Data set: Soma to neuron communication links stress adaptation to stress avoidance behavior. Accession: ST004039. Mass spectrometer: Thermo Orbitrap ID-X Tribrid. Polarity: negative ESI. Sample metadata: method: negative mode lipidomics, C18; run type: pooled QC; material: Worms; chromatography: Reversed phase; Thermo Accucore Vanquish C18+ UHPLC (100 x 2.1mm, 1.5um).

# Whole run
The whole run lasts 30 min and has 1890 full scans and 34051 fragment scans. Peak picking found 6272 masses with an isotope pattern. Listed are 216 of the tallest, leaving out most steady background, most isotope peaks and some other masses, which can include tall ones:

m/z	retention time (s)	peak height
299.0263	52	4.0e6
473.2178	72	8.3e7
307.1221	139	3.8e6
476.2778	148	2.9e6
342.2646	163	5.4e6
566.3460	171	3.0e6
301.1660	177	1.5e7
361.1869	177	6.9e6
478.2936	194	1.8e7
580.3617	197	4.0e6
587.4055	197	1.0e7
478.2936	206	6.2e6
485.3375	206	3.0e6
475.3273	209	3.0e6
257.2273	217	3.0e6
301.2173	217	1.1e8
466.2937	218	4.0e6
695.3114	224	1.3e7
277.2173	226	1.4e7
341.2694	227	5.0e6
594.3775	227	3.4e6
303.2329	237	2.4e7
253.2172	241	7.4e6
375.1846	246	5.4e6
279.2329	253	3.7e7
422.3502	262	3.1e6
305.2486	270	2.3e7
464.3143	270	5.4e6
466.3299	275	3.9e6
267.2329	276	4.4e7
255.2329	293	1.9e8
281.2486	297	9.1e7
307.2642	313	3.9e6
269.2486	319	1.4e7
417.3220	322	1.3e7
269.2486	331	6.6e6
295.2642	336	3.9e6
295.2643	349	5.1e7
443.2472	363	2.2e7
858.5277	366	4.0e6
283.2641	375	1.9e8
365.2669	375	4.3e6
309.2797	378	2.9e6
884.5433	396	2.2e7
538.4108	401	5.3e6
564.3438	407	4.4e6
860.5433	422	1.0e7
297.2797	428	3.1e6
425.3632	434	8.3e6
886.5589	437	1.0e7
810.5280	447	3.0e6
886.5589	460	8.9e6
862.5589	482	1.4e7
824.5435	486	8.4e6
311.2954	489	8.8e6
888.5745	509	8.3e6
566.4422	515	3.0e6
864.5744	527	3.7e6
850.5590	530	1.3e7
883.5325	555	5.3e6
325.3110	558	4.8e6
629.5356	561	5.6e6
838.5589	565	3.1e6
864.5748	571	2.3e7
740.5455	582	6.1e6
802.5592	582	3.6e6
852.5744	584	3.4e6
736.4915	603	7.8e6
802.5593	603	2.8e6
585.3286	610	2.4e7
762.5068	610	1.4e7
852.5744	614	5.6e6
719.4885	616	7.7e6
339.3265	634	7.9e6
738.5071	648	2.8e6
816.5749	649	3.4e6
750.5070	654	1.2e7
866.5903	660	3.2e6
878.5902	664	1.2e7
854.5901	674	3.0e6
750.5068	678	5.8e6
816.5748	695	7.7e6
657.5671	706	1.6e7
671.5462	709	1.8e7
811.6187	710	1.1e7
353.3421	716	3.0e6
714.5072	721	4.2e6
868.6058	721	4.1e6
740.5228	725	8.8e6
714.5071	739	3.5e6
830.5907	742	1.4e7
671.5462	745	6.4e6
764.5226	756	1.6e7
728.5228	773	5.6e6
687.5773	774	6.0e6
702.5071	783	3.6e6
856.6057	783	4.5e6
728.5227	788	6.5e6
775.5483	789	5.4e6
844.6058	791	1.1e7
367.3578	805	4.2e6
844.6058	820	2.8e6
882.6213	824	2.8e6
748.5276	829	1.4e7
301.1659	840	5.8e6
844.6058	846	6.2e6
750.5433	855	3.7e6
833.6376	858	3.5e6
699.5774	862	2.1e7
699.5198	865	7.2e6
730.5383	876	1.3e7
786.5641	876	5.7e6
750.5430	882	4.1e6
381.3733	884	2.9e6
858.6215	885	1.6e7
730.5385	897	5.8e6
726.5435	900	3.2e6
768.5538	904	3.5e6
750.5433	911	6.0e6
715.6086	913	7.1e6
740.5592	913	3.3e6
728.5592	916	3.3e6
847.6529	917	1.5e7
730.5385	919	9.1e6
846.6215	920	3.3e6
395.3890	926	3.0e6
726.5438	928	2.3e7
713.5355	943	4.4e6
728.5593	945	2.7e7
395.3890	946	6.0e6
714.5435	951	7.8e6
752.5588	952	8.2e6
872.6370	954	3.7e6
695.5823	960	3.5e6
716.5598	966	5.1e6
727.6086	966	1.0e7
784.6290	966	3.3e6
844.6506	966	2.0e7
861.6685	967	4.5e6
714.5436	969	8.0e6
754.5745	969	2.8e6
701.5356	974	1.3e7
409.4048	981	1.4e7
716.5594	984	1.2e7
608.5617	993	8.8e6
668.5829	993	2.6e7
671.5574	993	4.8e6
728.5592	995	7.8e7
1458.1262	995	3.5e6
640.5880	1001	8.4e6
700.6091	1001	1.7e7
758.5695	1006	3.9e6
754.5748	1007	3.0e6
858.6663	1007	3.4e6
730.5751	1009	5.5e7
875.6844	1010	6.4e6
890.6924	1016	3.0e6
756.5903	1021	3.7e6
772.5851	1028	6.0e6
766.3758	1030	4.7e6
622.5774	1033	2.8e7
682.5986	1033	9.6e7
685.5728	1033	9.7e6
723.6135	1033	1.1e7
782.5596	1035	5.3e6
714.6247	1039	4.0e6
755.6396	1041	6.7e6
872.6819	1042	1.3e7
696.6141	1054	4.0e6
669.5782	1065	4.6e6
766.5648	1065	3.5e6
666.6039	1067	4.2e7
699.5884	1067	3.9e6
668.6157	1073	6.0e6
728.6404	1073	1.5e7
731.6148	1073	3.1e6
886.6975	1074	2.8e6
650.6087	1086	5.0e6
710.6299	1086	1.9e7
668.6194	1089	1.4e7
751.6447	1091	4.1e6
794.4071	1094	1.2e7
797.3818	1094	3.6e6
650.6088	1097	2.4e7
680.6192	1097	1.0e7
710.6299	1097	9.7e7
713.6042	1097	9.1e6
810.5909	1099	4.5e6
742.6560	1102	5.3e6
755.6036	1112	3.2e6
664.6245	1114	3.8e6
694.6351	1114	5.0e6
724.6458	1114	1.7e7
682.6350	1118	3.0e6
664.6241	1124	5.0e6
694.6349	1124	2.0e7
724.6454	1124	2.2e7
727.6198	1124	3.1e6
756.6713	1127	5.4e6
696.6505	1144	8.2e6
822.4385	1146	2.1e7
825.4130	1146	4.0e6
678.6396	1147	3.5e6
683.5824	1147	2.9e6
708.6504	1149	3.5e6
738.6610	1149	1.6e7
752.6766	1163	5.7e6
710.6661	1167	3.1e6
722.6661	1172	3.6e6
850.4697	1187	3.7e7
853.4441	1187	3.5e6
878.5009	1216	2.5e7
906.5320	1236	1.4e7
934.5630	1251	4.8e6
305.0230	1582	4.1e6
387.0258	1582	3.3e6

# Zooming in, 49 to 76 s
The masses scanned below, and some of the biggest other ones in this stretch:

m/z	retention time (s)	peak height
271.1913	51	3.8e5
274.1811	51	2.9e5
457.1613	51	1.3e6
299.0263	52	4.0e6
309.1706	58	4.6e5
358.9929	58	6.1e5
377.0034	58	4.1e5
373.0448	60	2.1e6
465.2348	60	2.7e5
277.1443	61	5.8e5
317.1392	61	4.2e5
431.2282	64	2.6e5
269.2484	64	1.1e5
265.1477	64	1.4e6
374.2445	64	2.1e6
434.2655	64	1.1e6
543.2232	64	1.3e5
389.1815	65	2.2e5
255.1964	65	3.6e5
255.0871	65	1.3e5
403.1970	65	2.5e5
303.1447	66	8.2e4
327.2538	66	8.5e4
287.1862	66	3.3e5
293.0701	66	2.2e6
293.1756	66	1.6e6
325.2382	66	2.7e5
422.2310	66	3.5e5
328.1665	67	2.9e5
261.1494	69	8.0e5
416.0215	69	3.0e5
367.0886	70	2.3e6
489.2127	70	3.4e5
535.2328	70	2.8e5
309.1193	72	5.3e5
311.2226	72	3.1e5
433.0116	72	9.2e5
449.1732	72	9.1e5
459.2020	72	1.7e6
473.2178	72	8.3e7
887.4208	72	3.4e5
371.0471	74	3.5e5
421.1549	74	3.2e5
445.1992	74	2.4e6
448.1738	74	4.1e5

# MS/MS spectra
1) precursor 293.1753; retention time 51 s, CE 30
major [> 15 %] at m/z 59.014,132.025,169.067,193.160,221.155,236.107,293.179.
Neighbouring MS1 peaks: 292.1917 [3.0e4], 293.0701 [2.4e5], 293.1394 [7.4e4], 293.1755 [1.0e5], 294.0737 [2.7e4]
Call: Composition C17H25O4-; not identified further. Estimated probability 0.95.
Assigned peaks:
221.155 = C14H21O2-
193.160 = C13H21O-
59.014 = C2H3O2-

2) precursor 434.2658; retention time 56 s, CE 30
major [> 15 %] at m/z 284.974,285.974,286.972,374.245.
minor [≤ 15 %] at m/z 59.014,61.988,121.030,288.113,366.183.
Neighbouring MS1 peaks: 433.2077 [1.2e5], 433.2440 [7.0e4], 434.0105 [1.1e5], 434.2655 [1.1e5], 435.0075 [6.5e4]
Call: Neutral losses: C2H4O2 to 374.245. The spectrum may be mixed.

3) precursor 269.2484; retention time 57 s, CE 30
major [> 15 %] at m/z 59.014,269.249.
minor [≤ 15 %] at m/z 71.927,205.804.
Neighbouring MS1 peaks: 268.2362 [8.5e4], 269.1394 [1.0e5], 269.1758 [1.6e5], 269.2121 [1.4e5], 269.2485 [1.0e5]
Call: Best ion formula, uncertain: C17H33O2-. The spectrum may be mixed.

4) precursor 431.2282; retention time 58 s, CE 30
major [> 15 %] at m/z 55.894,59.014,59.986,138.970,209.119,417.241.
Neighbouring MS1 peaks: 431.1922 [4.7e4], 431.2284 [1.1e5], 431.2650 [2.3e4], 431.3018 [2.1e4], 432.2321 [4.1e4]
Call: Composition C21H35O9-; not identified further. This scan alone may not settle the call.

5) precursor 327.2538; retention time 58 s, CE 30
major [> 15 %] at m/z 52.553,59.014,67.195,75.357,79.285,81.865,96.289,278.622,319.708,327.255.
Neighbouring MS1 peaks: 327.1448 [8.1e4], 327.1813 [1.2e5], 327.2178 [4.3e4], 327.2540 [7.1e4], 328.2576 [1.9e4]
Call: Best ion formula, uncertain: C19H35O4-. This scan alone may not settle the call. The spectrum may be mixed.

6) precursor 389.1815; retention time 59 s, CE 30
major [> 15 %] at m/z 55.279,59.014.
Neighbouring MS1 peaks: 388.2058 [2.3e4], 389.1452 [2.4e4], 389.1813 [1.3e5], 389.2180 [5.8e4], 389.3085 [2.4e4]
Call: Composition C18H29O9-; not identified further. This scan alone may not settle the call. Estimated probability 0.96. The spectrum may be mixed.
Assigned peaks:
59.014 = C2H3O2-

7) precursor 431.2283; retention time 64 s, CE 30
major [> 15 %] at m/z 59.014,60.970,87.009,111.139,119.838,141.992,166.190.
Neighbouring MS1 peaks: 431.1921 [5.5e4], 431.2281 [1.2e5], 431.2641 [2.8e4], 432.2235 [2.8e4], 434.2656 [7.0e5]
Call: Composition C21H35O9-; not identified further. This scan alone may not settle the call. Estimated probability 0.96.
Assigned peaks:
87.009 = C3H3O3-
59.014 = C2H3O2-

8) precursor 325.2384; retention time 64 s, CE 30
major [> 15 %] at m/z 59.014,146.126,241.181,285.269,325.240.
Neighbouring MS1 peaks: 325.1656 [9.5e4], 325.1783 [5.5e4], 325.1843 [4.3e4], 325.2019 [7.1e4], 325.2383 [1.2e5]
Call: Best ion formula, uncertain: C19H33O4-. Estimated probability 0.54. The spectrum may be mixed.
Assigned peaks:
325.240 = precursor
241.181 = C14H25O3-
59.014 = C2H3O2-

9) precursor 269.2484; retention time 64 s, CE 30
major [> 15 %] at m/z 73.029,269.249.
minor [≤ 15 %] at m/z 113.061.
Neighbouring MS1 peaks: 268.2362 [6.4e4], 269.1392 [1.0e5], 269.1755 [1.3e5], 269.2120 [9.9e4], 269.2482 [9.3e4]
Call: Best ion formula, uncertain: C17H33O2-. This scan alone may not settle the call. Estimated probability 0.71. The spectrum may be mixed.
Assigned peaks:
269.249 = precursor
113.061 = C6H9O2-
73.029 = C3H5O2-

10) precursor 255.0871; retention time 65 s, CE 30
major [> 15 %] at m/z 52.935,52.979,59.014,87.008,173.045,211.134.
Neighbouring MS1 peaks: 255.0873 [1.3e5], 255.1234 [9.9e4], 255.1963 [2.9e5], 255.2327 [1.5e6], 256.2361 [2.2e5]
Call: Composition C12H15O6-; not identified further. Estimated probability 0.93.
Assigned peaks:
173.045 = C7H9O5-
87.008 = C3H3O3-
59.014 = C2H3O2-

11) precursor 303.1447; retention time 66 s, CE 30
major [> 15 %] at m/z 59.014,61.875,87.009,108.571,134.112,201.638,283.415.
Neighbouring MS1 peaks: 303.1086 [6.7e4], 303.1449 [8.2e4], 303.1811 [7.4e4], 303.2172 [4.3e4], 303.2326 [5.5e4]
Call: Best ion formula, uncertain: C14H23O7-. Estimated probability 0.64. The spectrum may be mixed.
Assigned peaks:
87.009 = C3H3O3-
59.014 = C2H3O2-

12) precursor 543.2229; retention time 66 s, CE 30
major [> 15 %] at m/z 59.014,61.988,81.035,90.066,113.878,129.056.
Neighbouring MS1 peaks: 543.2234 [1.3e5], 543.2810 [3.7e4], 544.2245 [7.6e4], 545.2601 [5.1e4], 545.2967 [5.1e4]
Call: No annotation.

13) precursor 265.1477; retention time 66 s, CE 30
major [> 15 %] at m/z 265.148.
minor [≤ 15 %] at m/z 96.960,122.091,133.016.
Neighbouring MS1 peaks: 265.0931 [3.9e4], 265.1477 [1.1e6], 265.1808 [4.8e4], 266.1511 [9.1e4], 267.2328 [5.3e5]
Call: Ion C12H25O4S-, likely [M-H]- of C12H26O4S; structure open. Estimated probability 0.81. Class: Organic sulfuric acids and derivatives.
Assigned peaks:
265.148 = precursor
96.960 = HO4S-
Possible structures for C12H26O4S [M-H]- (probability):
0.26 Dodecyl sulfate, CCCCCCCCCCCCOS(=O)(=O)O
0.74 none of these

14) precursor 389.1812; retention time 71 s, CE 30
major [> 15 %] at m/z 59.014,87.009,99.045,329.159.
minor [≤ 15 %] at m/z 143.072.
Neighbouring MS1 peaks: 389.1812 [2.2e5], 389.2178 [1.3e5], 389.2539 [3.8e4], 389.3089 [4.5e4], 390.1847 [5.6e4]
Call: Composition C18H29O9-; not identified further. Estimated probability 0.98.
Assigned peaks:
143.072 = C7H11O3-
99.045 = C5H7O2-
87.009 = C3H3O3-
59.014 = C2H3O2-

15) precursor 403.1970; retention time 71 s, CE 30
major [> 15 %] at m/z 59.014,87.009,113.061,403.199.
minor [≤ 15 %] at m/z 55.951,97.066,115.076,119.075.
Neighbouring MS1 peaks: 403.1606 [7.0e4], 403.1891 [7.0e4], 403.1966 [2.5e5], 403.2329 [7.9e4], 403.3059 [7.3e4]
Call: Composition C19H31O9-; not identified further. Estimated probability 0.98.
Assigned peaks:
403.199 = precursor
115.076 = C6H11O2-
113.061 = C6H9O2-
97.066 = C6H9O-
87.009 = C3H3O3-
59.014 = C2H3O2-

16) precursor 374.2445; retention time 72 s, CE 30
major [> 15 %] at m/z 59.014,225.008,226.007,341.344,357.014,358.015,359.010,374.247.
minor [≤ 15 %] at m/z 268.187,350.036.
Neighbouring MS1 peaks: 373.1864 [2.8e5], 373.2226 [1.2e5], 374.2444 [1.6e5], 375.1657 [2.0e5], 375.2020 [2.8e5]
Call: Reads as magnesium adduct ion (MgC17H38N2O3S-). Estimated probability 0.55. The spectrum may be mixed.

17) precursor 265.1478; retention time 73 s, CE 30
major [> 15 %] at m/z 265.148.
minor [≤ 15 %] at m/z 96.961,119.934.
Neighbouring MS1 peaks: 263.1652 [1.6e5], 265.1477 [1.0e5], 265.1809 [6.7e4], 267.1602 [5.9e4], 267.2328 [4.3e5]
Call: Ion C12H25O4S-, likely [M-H]- of C12H26O4S; structure open. This scan alone may not settle the call. Estimated probability 0.74.
Assigned peaks:
265.148 = precursor
96.961 = HO4S-
Possible structures for C12H26O4S [M-H]- (probability):
0.21 Dodecyl sulfate, CCCCCCCCCCCCOS(=O)(=O)O
0.79 none of these

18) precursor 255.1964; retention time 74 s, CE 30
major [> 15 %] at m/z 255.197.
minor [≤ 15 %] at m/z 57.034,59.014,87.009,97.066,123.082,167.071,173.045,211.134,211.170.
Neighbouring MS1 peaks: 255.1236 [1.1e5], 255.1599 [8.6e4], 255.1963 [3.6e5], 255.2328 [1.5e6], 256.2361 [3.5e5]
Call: Best ion formula, uncertain: C15H27O3-. Estimated probability 0.73. The spectrum may be mixed.
Assigned peaks:
255.197 = precursor
211.170 = C13H23O2-
211.134 = C12H19O3-
123.082 = C8H11O-
97.066 = C6H9O-
87.009 = C3H3O3-
59.014 = C2H3O2-
57.034 = C3H5O-

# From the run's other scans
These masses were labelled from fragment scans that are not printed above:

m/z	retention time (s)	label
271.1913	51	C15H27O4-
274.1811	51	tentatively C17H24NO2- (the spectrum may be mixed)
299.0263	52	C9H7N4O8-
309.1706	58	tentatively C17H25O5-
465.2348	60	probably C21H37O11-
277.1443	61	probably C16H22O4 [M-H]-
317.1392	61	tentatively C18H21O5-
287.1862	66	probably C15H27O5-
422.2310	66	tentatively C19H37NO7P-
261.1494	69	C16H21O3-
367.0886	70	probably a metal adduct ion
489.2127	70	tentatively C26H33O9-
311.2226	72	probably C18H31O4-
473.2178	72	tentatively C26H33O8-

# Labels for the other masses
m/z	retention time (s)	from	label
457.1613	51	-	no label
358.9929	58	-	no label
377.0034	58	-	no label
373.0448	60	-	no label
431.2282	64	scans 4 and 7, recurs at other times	probably C21H35O9- (perhaps background, or a peak's tail)
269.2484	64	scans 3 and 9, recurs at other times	tentatively C17H33O2- (the spectrum may be mixed) (perhaps background, or a peak's tail)
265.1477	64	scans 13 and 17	probably C12H26O4S [M-H]-
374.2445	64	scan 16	probably a magnesium adduct ion
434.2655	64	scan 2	no label
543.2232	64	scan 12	no label
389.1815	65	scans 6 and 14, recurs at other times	probably C18H29O9- (the spectrum may be mixed) (perhaps background, or a peak's tail)
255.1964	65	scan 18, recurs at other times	tentatively C15H27O3- (the spectrum may be mixed) (perhaps background, or a peak's tail)
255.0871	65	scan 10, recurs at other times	C12H15O6- (perhaps background, or a peak's tail)
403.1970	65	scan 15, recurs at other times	C19H31O9- (perhaps background, or a peak's tail)
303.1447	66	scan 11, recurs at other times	tentatively C14H23O7- (the spectrum may be mixed) (perhaps background, or a peak's tail)
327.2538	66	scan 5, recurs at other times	tentatively C19H35O4- (the spectrum may be mixed) (perhaps background, or a peak's tail)
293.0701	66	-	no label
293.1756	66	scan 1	C17H25O4-
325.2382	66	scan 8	tentatively C19H33O4- (the spectrum may be mixed)
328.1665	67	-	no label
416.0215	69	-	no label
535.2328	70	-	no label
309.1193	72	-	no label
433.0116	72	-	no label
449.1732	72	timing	probably [M+Cl]- of the molecule that gives 473.2178 (tentatively C24H30O6)
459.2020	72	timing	probably [M+HCOO]- of the molecule that gives 473.2178 (tentatively C24H30O6)
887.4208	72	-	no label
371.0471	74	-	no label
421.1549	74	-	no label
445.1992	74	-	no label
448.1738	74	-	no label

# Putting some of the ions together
- At 72 s, 3 masses probably come from one molecule, C24H30O6: 473.2178 [M+CH3COO]-, 459.2020 [M+HCOO]- and 449.1732 [M+Cl]-.